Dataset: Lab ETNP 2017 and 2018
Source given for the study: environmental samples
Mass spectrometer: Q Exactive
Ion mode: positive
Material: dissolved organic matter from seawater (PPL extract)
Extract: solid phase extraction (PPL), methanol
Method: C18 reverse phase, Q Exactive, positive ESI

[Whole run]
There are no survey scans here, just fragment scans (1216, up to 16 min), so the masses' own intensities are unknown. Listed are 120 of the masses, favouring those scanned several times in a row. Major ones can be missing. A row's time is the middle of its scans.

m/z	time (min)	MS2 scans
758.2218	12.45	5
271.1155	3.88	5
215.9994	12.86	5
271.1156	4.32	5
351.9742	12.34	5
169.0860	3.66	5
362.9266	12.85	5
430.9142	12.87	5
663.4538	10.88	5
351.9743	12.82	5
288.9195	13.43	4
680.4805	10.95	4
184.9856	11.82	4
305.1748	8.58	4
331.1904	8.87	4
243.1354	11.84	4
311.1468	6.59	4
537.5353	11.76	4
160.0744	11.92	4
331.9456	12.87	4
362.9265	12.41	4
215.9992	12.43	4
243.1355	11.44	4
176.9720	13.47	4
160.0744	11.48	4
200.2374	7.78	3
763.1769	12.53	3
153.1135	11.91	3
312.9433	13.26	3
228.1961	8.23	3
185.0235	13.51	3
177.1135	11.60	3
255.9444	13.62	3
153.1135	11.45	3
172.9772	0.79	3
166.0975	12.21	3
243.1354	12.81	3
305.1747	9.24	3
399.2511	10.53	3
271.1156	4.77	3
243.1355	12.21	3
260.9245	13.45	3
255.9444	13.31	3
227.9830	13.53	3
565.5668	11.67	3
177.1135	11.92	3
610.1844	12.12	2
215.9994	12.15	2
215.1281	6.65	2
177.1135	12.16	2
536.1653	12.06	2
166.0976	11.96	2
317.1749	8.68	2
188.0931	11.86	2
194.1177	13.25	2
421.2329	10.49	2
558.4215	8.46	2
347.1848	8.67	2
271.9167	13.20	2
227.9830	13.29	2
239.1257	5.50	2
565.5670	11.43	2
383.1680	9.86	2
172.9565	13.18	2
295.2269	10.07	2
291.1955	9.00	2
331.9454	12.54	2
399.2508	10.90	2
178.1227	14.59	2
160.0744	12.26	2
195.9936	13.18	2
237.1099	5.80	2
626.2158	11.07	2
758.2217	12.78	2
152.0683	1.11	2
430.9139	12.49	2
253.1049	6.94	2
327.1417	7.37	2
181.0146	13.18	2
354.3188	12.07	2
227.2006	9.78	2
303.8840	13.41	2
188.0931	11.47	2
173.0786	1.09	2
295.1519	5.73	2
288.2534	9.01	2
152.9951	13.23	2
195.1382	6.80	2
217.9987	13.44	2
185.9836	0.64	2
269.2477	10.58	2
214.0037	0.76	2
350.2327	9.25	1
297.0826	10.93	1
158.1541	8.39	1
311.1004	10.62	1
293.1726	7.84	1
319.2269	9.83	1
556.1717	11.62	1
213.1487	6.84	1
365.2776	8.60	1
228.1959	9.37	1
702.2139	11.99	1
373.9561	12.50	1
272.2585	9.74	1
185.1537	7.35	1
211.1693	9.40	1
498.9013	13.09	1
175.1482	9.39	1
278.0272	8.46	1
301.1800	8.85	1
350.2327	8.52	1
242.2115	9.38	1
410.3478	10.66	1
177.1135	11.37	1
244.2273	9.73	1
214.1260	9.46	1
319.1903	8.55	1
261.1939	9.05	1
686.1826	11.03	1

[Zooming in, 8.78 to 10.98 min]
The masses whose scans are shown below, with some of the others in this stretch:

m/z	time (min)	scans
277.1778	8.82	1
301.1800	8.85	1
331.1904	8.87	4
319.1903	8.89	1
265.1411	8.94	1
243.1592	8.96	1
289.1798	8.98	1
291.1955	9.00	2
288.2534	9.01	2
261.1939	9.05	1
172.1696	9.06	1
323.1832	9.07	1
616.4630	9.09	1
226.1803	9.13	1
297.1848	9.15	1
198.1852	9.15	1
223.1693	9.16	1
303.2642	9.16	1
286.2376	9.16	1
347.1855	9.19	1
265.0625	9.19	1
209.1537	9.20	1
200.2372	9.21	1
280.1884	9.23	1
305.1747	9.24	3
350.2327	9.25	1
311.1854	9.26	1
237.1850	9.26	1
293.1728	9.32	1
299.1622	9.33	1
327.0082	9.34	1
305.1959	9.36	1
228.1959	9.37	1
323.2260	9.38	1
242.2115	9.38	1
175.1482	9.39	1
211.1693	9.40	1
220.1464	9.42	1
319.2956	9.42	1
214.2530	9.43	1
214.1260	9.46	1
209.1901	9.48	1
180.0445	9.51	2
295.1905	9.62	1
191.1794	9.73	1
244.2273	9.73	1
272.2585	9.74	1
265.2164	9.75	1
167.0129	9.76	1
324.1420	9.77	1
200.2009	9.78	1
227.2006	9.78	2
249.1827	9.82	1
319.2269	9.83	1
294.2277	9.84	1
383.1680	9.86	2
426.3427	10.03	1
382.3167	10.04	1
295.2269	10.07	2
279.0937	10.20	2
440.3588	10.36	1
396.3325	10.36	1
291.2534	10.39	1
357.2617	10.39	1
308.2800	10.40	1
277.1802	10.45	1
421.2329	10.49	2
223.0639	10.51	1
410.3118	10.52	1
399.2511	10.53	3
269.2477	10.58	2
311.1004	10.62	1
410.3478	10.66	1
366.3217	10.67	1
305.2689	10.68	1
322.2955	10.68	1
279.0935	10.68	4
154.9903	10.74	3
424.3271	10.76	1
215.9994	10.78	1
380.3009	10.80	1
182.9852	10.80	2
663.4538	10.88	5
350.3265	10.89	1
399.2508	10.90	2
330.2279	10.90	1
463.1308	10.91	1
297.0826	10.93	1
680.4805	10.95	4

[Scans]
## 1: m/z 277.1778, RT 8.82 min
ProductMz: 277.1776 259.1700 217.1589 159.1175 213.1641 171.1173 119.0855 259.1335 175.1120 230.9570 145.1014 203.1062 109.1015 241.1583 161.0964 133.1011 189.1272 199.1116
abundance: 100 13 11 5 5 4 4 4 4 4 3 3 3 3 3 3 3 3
Fragments with one fitting formula: 133.1011 C10H13+, 109.1015 C8H13+.

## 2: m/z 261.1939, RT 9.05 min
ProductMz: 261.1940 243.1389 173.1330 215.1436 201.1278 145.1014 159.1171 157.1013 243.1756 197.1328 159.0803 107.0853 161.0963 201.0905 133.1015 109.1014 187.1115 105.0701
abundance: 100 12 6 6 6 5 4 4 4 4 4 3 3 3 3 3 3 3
Ion formula C14H26N2NaO+; adduct and structure open. This ion alone may not settle the call.

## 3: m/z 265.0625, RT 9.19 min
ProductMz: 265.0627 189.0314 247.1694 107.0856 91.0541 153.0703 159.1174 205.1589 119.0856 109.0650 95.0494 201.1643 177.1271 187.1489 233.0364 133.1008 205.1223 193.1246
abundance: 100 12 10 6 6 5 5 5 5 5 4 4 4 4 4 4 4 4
Best ion formula, uncertain: C13H14O4P+.

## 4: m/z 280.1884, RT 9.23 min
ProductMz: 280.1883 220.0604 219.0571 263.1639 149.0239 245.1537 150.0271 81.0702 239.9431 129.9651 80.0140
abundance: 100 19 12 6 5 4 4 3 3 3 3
Ion formula C14H27NNaO3+; adduct and structure open. This ion alone may not settle the call.

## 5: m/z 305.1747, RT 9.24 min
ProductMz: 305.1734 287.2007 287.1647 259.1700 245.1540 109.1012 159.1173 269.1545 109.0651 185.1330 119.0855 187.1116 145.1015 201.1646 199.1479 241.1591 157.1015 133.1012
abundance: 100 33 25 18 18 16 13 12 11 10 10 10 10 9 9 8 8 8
Ion formula C18H25O4+; adduct and structure open. (p = 1.00).
Peak assignments: 109.0651: C7H9O+ (C11H16O3 lost) | 109.1012: C8H13+ (C10H12O4 lost) | 119.0855: C9H11+ (C9H14O4 lost) | 133.1012: C10H13+ (C8H12O4 lost) | 145.1015: C11H13+ (C7H12O4 lost) | 157.1015: C12H13+ (C6H12O4 lost) | 159.1173: C12H15+ (C6H10O4 lost) | 185.1330: C14H17+ (C4H8O4 lost) | 187.1116: C13H15O+ (C5H10O3 lost) | 199.1479: C15H19+ (C3H6O4 lost) | 201.1646: C15H21+ (C3H4O4 lost) | 241.1591: C17H21O+ (CH2O2 + H2O lost) | 245.1540: C16H21O2+ (C2H4O2 lost) | 259.1700: C17H23O2+ (CH2O2 lost) | 269.1545: C18H21O2+ (2 H2O lost) | 287.1647: C18H23O3+ (H2O lost) | 305.1734: C18H25O4+ (precursor)

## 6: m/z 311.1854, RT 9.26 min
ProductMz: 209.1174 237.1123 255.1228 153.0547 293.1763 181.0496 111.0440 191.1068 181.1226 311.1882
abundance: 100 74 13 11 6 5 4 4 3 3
Ion C17H27O5+, likely [M+H]+ of C17H26O5; structure open. (p = 0.83).
Peak assignments: 111.0440: C6H7O2+ | 153.0547: C8H9O3+ (C9H18O2 lost) | 181.0496: C9H9O4+ (C8H18O lost) | 209.1174: C12H17O3+ (C5H10O2 lost) | 237.1123: C13H17O4+ (C4H10O lost) | 255.1228: C13H19O5+ (C4H8 lost) | 311.1882: C17H27O5+ (precursor)

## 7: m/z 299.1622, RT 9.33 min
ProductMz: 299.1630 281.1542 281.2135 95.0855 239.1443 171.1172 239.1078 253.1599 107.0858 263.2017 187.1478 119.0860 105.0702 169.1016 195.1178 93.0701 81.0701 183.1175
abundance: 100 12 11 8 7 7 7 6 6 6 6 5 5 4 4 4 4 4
Ion formula C17H24NaO3+; adduct and structure open. This ion alone may not settle the call. (p = 0.97).
Peak assignments: 81.0701: C6H9+ | 93.0701: C7H9+ | 95.0855: C7H11+ | 105.0702: C8H9+ (C9H15NaO3 lost) | 107.0858: C8H11+ (C9H13NaO3 lost) | 119.0860: C9H11+ (C8H13NaO3 lost) | 169.1016: C13H13+ | 171.1172: C13H15+ (C4H9NaO3 lost) | 183.1175: C14H15+ | 187.1478: C14H19+ (C3H5NaO3 lost) | 195.1178: C15H15+ | 239.1443: C17H19O+ | 299.1630: C17H24NaO3+ (precursor)

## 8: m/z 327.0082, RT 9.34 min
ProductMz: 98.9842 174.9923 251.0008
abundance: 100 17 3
Best ion formula, uncertain: C9H19Cl3O4P+. (p = 0.80).
Possible structures for C9H18Cl3O4P [M+H]+ (probability): Tris(2-chloropropyl) phosphate, CC(Cl)COP(=O)(OCC(C)Cl)OCC(C)Cl (0.39) | Tris(1-chloro-2-propyl)phosphate, CC(CCl)OP(=O)(OC(C)CCl)OC(C)CCl (0.17) | bis(1-chloropropan-2-yl) 2-chloropropyl phosphate, CC(Cl)COP(=O)(OC(C)CCl)OC(C)CCl (0.06) | 1-chloropropan-2-yl bis(2-chloropropyl) phosphate, CC(Cl)COP(=O)(OCC(C)Cl)OC(C)CCl (0.04) | Tris(3-chloropropyl) phosphate, O=P(OCCCCl)(OCCCCl)OCCCCl (0.04) | not listed (0.30)

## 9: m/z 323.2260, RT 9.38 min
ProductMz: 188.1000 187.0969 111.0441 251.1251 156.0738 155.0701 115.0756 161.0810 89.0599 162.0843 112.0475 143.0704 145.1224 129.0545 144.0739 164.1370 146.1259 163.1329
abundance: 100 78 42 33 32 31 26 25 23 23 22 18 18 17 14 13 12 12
Ion formula C15H32NO6+; adduct and structure open. What was isolated is the M+1 isotope of that ion.

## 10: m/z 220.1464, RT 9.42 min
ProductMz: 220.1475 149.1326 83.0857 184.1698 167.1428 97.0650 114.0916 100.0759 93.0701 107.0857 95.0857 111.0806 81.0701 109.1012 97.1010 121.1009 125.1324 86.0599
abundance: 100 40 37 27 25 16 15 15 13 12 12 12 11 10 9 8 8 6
Best ion formula, uncertain: C11H23ClNO+. (p = 0.78).
Peak assignments: 81.0701: C6H9+ | 83.0857: C6H11+ (C5H12ClNO lost) | 86.0599: C4H8NO+ (C7H15Cl lost) | 93.0701: C7H9+ | 95.0857: C7H11+ | 97.0650: C6H9O+ | 97.1010: C7H13+ (C4H10ClNO lost) | 100.0759: C5H10NO+ (C6H13Cl lost) | 107.0857: C8H11+ | 109.1012: C8H13+ | 111.0806: C7H11O+ | 114.0916: C6H12NO+ (C5H11Cl lost) | 125.1324: C9H17+ (C2H6ClNO lost) | 184.1698: C11H22NO+ (HCl lost) | 220.1475: C11H23ClNO+ (precursor)

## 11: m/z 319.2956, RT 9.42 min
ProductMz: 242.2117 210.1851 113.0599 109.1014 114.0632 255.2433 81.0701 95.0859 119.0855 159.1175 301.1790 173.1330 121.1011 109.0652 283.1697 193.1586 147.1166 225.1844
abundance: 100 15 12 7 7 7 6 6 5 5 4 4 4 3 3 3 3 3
Best ion formula, uncertain: C17H39N2O3+. This ion alone may not settle the call. (p = 0.66).
Peak assignments: 81.0701: C6H9+ | 95.0859: C7H11+ | 109.1014: C8H13+ | 113.0599: C6H9O2+ | 119.0855: C9H11+ | 159.1175: C12H15+ | 242.2117: C14H28NO2+ | 255.2433: C15H31N2O+

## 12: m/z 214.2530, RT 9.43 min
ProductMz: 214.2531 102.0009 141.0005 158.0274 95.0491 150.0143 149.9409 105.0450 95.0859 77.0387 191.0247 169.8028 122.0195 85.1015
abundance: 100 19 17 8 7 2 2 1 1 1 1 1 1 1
Best ion formula, uncertain: C14H32N+.

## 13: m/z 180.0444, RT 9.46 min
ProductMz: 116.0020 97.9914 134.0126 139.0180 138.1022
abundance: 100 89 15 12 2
Reads as calcium adduct ion (CaC6H10N3O+). (p = 0.90)

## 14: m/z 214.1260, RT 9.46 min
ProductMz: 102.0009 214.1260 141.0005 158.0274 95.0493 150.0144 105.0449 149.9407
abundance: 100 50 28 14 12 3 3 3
[M+H]+ of C11H19NOS, probably Octhilinone, CCCCCCCCn1sccc1=O. (p = 0.88). Likely class: Heteroaromatic compounds.
Peak assignments: 95.0493: C6H7O+ (C5H13NS lost) | 102.0009: C3H4NOS+ (C8H16 lost) | 214.1260: C11H20NOS+ (precursor)
Possible structures for C11H19NOS [M+H]+ (probability): Octhilinone, CCCCCCCCn1sccc1=O (0.88) | not listed (0.12)

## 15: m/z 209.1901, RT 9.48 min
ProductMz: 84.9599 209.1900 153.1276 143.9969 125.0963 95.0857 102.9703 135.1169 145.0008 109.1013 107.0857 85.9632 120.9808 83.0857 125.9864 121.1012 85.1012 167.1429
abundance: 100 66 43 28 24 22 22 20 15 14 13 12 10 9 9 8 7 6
Ion formula C14H25O+; adduct and structure open.

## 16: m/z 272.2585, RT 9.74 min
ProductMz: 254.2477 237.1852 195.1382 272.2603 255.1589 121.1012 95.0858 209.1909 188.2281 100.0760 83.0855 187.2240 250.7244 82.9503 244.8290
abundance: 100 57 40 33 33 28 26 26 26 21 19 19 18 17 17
Ion C16H34NO2+, likely [M+H]+ of C16H33NO2; structure open.

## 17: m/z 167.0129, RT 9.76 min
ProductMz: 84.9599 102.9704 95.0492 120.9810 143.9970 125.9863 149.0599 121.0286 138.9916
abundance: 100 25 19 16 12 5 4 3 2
Reads as inorganic or metal-containing ion. (p = 0.80)

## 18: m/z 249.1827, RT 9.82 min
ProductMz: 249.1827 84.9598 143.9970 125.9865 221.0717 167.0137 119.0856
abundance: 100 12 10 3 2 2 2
Best ion formula, uncertain: C14H26NaO2+. A better scan would help confirm this.

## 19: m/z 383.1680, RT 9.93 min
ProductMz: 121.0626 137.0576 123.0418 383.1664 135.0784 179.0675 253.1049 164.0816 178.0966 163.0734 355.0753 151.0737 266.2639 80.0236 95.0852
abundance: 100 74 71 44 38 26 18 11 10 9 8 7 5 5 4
Ion C17H28NaO8+, likely [M+Na]+ of C17H28O8; structure open. A better scan would help confirm this. (p = 0.74).
Peak assignments: 95.0852: C7H11+ | 121.0626: C6H10NaO+ | 123.0418: C5H8NaO2+ | 135.0784: C7H12NaO+ | 137.0576: C6H10NaO2+ | 151.0737: C7H12NaO2+ | 163.0734: C8H12NaO2+ | 179.0675: C8H12NaO3+ | 253.1049: C11H18NaO5+ (C6H10O3 lost) | 383.1664: C17H28NaO8+ (precursor)

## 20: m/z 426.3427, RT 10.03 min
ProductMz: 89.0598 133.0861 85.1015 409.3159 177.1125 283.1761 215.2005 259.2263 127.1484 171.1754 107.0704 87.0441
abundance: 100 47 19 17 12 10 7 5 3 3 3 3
[M+NH4]+ of C21H44O7; best candidate, uncertain: CCCCCCCCCOCCOCCOCCOCCOCCOCCO. (p = 0.66).
Peak assignments: 85.1015: C6H13+ | 89.0598: C4H9O2+ | 133.0861: C6H13O3+ | 177.1125: C8H17O4+ | 215.2005: C13H27O2+ | 283.1761: C12H27O7+ (C9H21N lost) | 409.3159: C21H45O7+ (NH3 lost)
Possible structures for C21H44O7 [M+NH4]+ (probability): CCCCCCCCCOCCOCCOCCOCCOCCOCCO (0.66) | not listed (0.34)

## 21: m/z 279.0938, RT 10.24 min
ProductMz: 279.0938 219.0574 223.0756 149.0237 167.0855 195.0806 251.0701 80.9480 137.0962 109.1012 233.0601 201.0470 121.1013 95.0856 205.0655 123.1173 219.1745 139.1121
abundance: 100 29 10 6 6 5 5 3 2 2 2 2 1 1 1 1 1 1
Ion formula C18H16OP+; adduct and structure open. A better scan would help confirm this.

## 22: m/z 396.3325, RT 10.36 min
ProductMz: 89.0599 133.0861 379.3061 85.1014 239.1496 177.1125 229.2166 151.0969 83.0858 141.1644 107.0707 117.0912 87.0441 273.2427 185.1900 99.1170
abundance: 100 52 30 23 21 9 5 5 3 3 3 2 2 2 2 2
[M+NH4]+ of C20H42O6; a weak lead is 2-[2-[2-[2-(2-decoxyethoxy)ethoxy]ethoxy]ethoxy]ethanol, CCCCCCCCCCOCCOCCOCCOCCOCCO or something close to it. (p = 0.51). Likely class: Organooxygen compounds.
Peak assignments: 85.1014: C6H13+ | 89.0599: C4H9O2+ | 133.0861: C6H13O3+ | 151.0969: C6H15O4+ | 177.1125: C8H17O4+ | 239.1496: C10H23O6+ (C10H23N lost) | 379.3061: C20H43O6+ (NH3 lost)

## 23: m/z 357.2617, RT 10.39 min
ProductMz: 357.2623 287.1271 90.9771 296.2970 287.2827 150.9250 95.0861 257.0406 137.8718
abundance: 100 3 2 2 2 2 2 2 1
Ion formula C18H38NaO5+; adduct and structure open. This ion alone may not settle the call.

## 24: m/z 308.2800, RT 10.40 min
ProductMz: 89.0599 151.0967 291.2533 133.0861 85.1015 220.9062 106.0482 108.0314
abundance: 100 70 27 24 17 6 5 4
[M+NH4]+ of C16H34O4; a weak lead is 2-[2-(2-decoxyethoxy)ethoxy]ethanol, CCCCCCCCCCOCCOCCOCCO or something close to it. (p = 0.56).
Peak assignments: 85.1015: C6H13+ | 151.0967: C6H15O4+ (C10H23N lost) | 291.2533: C16H35O4+ (NH3 lost)

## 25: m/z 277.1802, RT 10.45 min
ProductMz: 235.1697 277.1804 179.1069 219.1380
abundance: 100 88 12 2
Ion C17H25O3+, likely [M+H]+ of C17H24O3; structure open. (p = 0.74).
Peak assignments: 179.1069: C11H15O2+ (C6H10O lost) | 235.1697: C15H23O2+ (C2H2O lost) | 277.1804: C17H25O3+ (precursor)
Possible structures for C17H24O3 [M+H]+ (probability): (3,6-ditert-butyl-2-formylphenyl) acetate, CC(=O)Oc1c(C(C)(C)C)ccc(C(C)(C)C)c1C=O (0.09) | (2,6-ditert-butyl-4-formylphenyl) acetate, CC(=O)Oc1c(C(C)(C)C)cc(C=O)cc1C(C)(C)C (0.04) | CC(=O)OC=C1C=C(C(C)(C)C)C(=O)C(C(C)(C)C)=C1 (0.03) | not listed (0.84)

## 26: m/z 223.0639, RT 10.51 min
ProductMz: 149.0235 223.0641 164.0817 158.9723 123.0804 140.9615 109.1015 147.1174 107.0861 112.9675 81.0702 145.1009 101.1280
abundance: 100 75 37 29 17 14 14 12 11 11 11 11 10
Fragments with one fitting formula: 145.1009 C11H13+, 107.0861 C8H11+, 81.0702 C6H9+.

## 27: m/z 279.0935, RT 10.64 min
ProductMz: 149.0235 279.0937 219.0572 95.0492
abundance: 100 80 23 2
Ion formula C18H16OP+; adduct and structure open. A better scan would help confirm this. Some main peaks are unassigned, so the spectrum may be mixed.

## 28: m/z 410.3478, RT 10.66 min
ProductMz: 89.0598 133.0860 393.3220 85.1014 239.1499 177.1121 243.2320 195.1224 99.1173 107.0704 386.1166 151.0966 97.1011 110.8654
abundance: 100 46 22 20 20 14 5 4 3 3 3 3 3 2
[M+NH4]+ of C21H44O6; a weak lead is 2-[2-[2-[2-(2-undecoxyethoxy)ethoxy]ethoxy]ethoxy]ethanol, CCCCCCCCCCCOCCOCCOCCOCCOCCO or something close to it. (p = 0.66). Likely class: Organooxygen compounds.
Peak assignments: 85.1014: C6H13+ | 239.1499: C10H23O6+ (C11H25N lost) | 393.3220: C21H45O6+ (NH3 lost)

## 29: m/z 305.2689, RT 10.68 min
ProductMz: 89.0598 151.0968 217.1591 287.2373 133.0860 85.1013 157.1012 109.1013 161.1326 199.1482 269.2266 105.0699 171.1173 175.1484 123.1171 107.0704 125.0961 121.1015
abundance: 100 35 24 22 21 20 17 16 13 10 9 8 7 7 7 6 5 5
[M+H]+ of C17H36O4; a weak lead is 2-[2-(2-undecoxyethoxy)ethoxy]ethanol, CCCCCCCCCCCOCCOCCOCCO or something close to it. (p = 0.57). Likely class: Organooxygen compounds.
Peak assignments: 85.1013: C6H13+ | 105.0699: C8H9+ | 107.0704: C4H11O3+ (C13H26O lost) | 109.1013: C8H13+ | 121.1015: C9H13+ | 123.1171: C9H15+ | 125.0961: C8H13O+ | 151.0968: C6H15O4+ (C11H22 lost) | 161.1326: C12H17+

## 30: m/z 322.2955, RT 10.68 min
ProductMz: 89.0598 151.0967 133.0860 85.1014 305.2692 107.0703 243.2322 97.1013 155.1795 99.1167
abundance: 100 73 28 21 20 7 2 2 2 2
Elutes with scan 29, and together they fit one molecule, C17H36O4, as [M+H]+ there and [M+NH4]+ here. [M+NH4]+ of C17H36O4; a weak lead is 2-[2-(2-undecoxyethoxy)ethoxy]ethanol, CCCCCCCCCCCOCCOCCOCCO or something close to it. (p = 0.69). Likely class: Organooxygen compounds.
Peak assignments: 85.1014: C6H13+ | 107.0703: C4H11O3+ | 151.0967: C6H15O4+ (C11H25N lost) | 305.2692: C17H37O4+ (NH3 lost)

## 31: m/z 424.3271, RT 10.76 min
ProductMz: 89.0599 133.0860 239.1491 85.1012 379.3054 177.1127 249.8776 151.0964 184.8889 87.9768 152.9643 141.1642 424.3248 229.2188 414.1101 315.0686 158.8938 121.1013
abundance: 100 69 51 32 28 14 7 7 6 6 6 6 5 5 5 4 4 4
Best ion formula, uncertain: C21H46NO7+. (p = 0.58).
Peak assignments: 85.1012: C6H13+ | 89.0599: C4H9O2+ | 121.1013: C9H13+ | 133.0860: C6H13O3+ | 141.1642: C10H21+ | 151.0964: C6H15O4+ | 177.1127: C8H17O4+ | 239.1491: C10H23O6+ (C11H23NO lost) | 379.3054: C20H43O6+ (CH3NO lost) | 424.3248: C21H46NO7+ (precursor)
Possible structures for C21H42O7 [M+NH4]+ (probability): CCCCCCCCCCOCCOCCOCCOCCOCCOC=O (in silico) (0.13) | not listed (0.87)

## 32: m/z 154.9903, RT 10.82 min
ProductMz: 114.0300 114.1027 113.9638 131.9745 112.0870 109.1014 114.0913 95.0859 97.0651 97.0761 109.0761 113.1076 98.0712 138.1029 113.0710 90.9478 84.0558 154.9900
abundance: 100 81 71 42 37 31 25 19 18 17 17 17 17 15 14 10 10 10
No confident match or formula.

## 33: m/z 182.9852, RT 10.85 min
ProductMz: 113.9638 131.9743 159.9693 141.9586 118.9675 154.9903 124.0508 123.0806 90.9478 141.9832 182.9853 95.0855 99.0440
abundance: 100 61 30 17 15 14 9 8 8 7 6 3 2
Reads as inorganic or metal-containing ion. A better scan would help confirm this. (p = 0.78)

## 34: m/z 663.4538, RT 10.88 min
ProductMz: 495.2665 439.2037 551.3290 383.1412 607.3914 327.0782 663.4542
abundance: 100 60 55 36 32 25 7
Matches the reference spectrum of Tris(2,4-di-tert-butylphenyl)phosphate. Formula C42H63O4P, ion [M+H]+, structure CC(C)(C)c1ccc(OP(=O)(Oc2ccc(C(C)(C)C)cc2C(C)(C)C)Oc2ccc(C(C)(C)C)cc2C(C)(C)C)c(C(C)(C)C)c1.
Peak assignments: 383.1412: C22H24O4P+ | 439.2037: C26H32O4P+ | 495.2665: C30H40O4P+ (C12H24 lost) | 551.3290: C34H48O4P+ (C8H16 lost) | 607.3914: C38H56O4P+ (C4H8 lost) | 663.4542: C42H64O4P+ (precursor)

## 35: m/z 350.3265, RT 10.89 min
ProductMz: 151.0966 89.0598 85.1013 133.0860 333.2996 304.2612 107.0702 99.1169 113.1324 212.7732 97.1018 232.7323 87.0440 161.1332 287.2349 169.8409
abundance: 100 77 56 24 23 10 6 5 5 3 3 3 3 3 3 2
[M+NH4]+ of C19H40O4; a weak lead is 2-[2-(2-tridecoxyethoxy)ethoxy]ethanol, CCCCCCCCCCCCCOCCOCCOCCO or something close to it. (p = 0.57). Likely class: Organooxygen compounds.
Peak assignments: 85.1013: C6H13+ | 99.1169: C7H15+ | 107.0702: C4H11O3+ | 113.1324: C8H17+ | 151.0966: C6H15O4+ (C13H29N lost) | 333.2996: C19H41O4+ (NH3 lost)

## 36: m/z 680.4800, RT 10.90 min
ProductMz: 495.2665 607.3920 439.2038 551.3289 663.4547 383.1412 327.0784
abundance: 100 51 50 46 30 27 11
Comes out with scan 34, and together they fit one molecule, C42H63O4P, as [M+H]+ there and [M+NH4]+ here. [M+NH4]+ of C42H63O4P, probably Tris(2,4-di-tert-butylphenyl)phosphate, CC(C)(C)c1ccc(OP(=O)(Oc2ccc(C(C)(C)C)cc2C(C)(C)C)Oc2ccc(C(C)(C)C)cc2C(C)(C)C)c(C(C)(C)C)c1. (p = 0.84).
Peak assignments: 327.0784: C18H16O4P+ | 383.1412: C22H24O4P+ | 439.2038: C26H32O4P+ | 495.2665: C30H40O4P+ (C12H27N lost) | 551.3289: C34H48O4P+ (C8H19N lost) | 607.3920: C38H56O4P+ (C4H11N lost) | 663.4547: C42H64O4P+ (NH3 lost)
Possible structures for C42H63O4P [M+NH4]+ (probability): Tris(2,4-di-tert-butylphenyl)phosphate, CC(C)(C)c1ccc(OP(=O)(Oc2ccc(C(C)(C)C)cc2C(C)(C)C)Oc2ccc(C(C)(C)C)cc2C(C)(C)C)c(C(C)(C)C)c1 (0.84) | not listed (0.16)

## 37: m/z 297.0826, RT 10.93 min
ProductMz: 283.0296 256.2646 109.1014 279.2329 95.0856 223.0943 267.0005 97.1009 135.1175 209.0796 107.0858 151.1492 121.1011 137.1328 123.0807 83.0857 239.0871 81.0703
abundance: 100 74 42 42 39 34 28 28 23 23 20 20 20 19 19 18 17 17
Reads as metal adduct ion. A better scan would help confirm this. (p = 0.78)

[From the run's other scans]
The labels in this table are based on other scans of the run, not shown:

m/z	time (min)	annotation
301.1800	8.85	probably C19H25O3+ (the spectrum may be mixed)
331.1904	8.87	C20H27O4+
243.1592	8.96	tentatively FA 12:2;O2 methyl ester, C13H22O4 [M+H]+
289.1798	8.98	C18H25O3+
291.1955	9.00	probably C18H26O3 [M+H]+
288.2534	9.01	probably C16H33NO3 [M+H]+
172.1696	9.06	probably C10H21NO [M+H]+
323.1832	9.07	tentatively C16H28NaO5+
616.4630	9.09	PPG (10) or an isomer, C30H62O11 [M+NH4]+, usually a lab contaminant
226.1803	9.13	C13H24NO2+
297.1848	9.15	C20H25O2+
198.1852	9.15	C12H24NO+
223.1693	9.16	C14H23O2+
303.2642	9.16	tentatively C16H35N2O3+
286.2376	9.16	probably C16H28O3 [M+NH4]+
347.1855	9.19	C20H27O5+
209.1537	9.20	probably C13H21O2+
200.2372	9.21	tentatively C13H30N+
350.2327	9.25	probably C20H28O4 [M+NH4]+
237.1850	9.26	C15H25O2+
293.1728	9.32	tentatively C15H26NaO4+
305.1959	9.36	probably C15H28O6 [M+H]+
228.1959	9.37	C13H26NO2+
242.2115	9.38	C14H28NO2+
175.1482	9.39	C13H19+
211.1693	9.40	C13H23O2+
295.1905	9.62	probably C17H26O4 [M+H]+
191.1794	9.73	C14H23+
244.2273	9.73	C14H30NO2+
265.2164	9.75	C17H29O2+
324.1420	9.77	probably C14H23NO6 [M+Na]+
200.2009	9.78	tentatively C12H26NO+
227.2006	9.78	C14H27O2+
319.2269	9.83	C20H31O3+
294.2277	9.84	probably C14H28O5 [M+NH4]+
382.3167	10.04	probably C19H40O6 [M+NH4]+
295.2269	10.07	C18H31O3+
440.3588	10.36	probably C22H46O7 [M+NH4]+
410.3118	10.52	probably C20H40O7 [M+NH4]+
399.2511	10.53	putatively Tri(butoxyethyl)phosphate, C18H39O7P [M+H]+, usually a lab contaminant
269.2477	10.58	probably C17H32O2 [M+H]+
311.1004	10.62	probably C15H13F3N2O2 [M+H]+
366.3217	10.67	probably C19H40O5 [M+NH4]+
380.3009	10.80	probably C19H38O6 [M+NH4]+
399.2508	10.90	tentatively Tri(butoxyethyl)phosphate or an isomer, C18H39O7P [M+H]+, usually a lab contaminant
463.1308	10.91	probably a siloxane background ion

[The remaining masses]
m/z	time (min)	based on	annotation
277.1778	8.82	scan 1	not assigned
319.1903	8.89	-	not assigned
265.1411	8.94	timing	probably [M+Na]+ of the molecule that gives 243.1592 (tentatively FA 12:2;O2 methyl ester)
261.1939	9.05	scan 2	probably C14H26N2NaO+
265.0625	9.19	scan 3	tentatively C13H14O4P+
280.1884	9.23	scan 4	probably C14H27NNaO3+
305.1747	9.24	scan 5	C18H25O4+
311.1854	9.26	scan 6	probably C17H26O5 [M+H]+
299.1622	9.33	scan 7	probably C17H24NaO3+
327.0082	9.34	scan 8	tentatively C9H19Cl3O4P+
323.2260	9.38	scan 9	perhaps an isotope peak of C15H32NO6+
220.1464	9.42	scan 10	tentatively C11H23ClNO+
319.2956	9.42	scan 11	tentatively C17H39N2O3+
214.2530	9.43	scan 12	tentatively C14H32N+
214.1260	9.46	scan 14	likely Octhilinone, C11H19NOS [M+H]+, usually a lab contaminant
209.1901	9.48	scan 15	probably C14H25O+
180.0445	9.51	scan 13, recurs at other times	probably a calcium adduct ion (perhaps background, or a peak's tail)
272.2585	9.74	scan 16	probably C16H33NO2 [M+H]+
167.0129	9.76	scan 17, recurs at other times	probably an inorganic or metal-containing ion (perhaps background, or a peak's tail)
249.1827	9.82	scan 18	tentatively C14H26NaO2+
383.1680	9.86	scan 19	probably C17H28O8 [M+Na]+
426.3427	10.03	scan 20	tentatively CCCCCCCCCOCCOCCOCCOCCOCCOCCO, C21H44O7 [M+NH4]+, usually a lab contaminant
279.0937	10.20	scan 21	probably C18H16OP+
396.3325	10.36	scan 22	tentatively 2-[2-[2-[2-(2-decoxyethoxy)ethoxy]ethoxy]ethoxy]ethanol or an isomer, C20H42O6 [M+NH4]+, usually a lab contaminant
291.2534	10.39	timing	probably [M+H]+ of the molecule that gives 308.2800 (tentatively 2-[2-(2-decoxyethoxy)ethoxy]ethanol or an isomer), usually a lab contaminant
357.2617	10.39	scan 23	probably C18H38NaO5+
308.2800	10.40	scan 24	tentatively 2-[2-(2-decoxyethoxy)ethoxy]ethanol or an isomer, C16H34O4 [M+NH4]+, usually a lab contaminant
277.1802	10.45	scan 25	probably C17H24O3 [M+H]+
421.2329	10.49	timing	probably [M+Na]+ of the molecule that gives 399.2511 (putatively Tri(butoxyethyl)phosphate), usually a lab contaminant
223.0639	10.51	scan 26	not assigned
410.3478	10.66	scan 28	tentatively 2-[2-[2-[2-(2-undecoxyethoxy)ethoxy]ethoxy]ethoxy]ethanol or an isomer, C21H44O6 [M+NH4]+, usually a lab contaminant
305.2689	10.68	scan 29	tentatively 2-[2-(2-undecoxyethoxy)ethoxy]ethanol or an isomer, C17H36O4 [M+H]+, usually a lab contaminant
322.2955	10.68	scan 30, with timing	probably [M+NH4]+ of the molecule that gives 305.2689 (tentatively 2-[2-(2-undecoxyethoxy)ethoxy]ethanol or an isomer), usually a lab contaminant
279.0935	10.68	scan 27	probably C18H16OP+ (the spectrum may be mixed)
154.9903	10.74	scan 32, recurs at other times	not assigned (perhaps background, or a peak's tail)
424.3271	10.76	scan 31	tentatively C21H46NO7+
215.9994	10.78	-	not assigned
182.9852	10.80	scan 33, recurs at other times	probably an inorganic or metal-containing ion (perhaps background, or a peak's tail)
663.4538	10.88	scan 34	putatively Tris(2,4-di-tert-butylphenyl)phosphate, C42H63O4P [M+H]+, usually a lab contaminant
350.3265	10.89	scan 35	tentatively 2-[2-(2-tridecoxyethoxy)ethoxy]ethanol or an isomer, C19H40O4 [M+NH4]+, usually a lab contaminant
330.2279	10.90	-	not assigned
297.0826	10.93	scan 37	probably a metal adduct ion
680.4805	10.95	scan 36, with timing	probably [M+NH4]+ of the molecule that gives 663.4538 (putatively Tris(2,4-di-tert-butylphenyl)phosphate), usually a lab contaminant

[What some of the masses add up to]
- At 8.96 min, 2 masses probably come from one molecule, tentatively FA 12:2;O2 methyl ester (C13H22O4): 243.1592 [M+H]+ and 265.1411 [M+Na]+.
- At 10.40 min, 2 masses probably come from one molecule, tentatively 2-[2-(2-decoxyethoxy)ethoxy]ethanol or an isomer (C16H34O4), usually a lab contaminant: 308.2800 [M+NH4]+ and 291.2534 [M+H]+.
- At 10.53 min, 2 masses probably come from one molecule, putatively Tri(butoxyethyl)phosphate (C18H39O7P), usually a lab contaminant: 399.2511 [M+H]+ and 421.2329 [M+Na]+.
- At 10.68 min, 2 masses probably come from one molecule, tentatively 2-[2-(2-undecoxyethoxy)ethoxy]ethanol or an isomer (C17H36O4), usually a lab contaminant: 305.2689 [M+H]+ and 322.2955 [M+NH4]+.
- At 10.88 min, 2 masses probably come from one molecule, putatively Tris(2,4-di-tert-butylphenyl)phosphate (C42H63O4P), usually a lab contaminant: 663.4538 [M+H]+ and 680.4805 [M+NH4]+.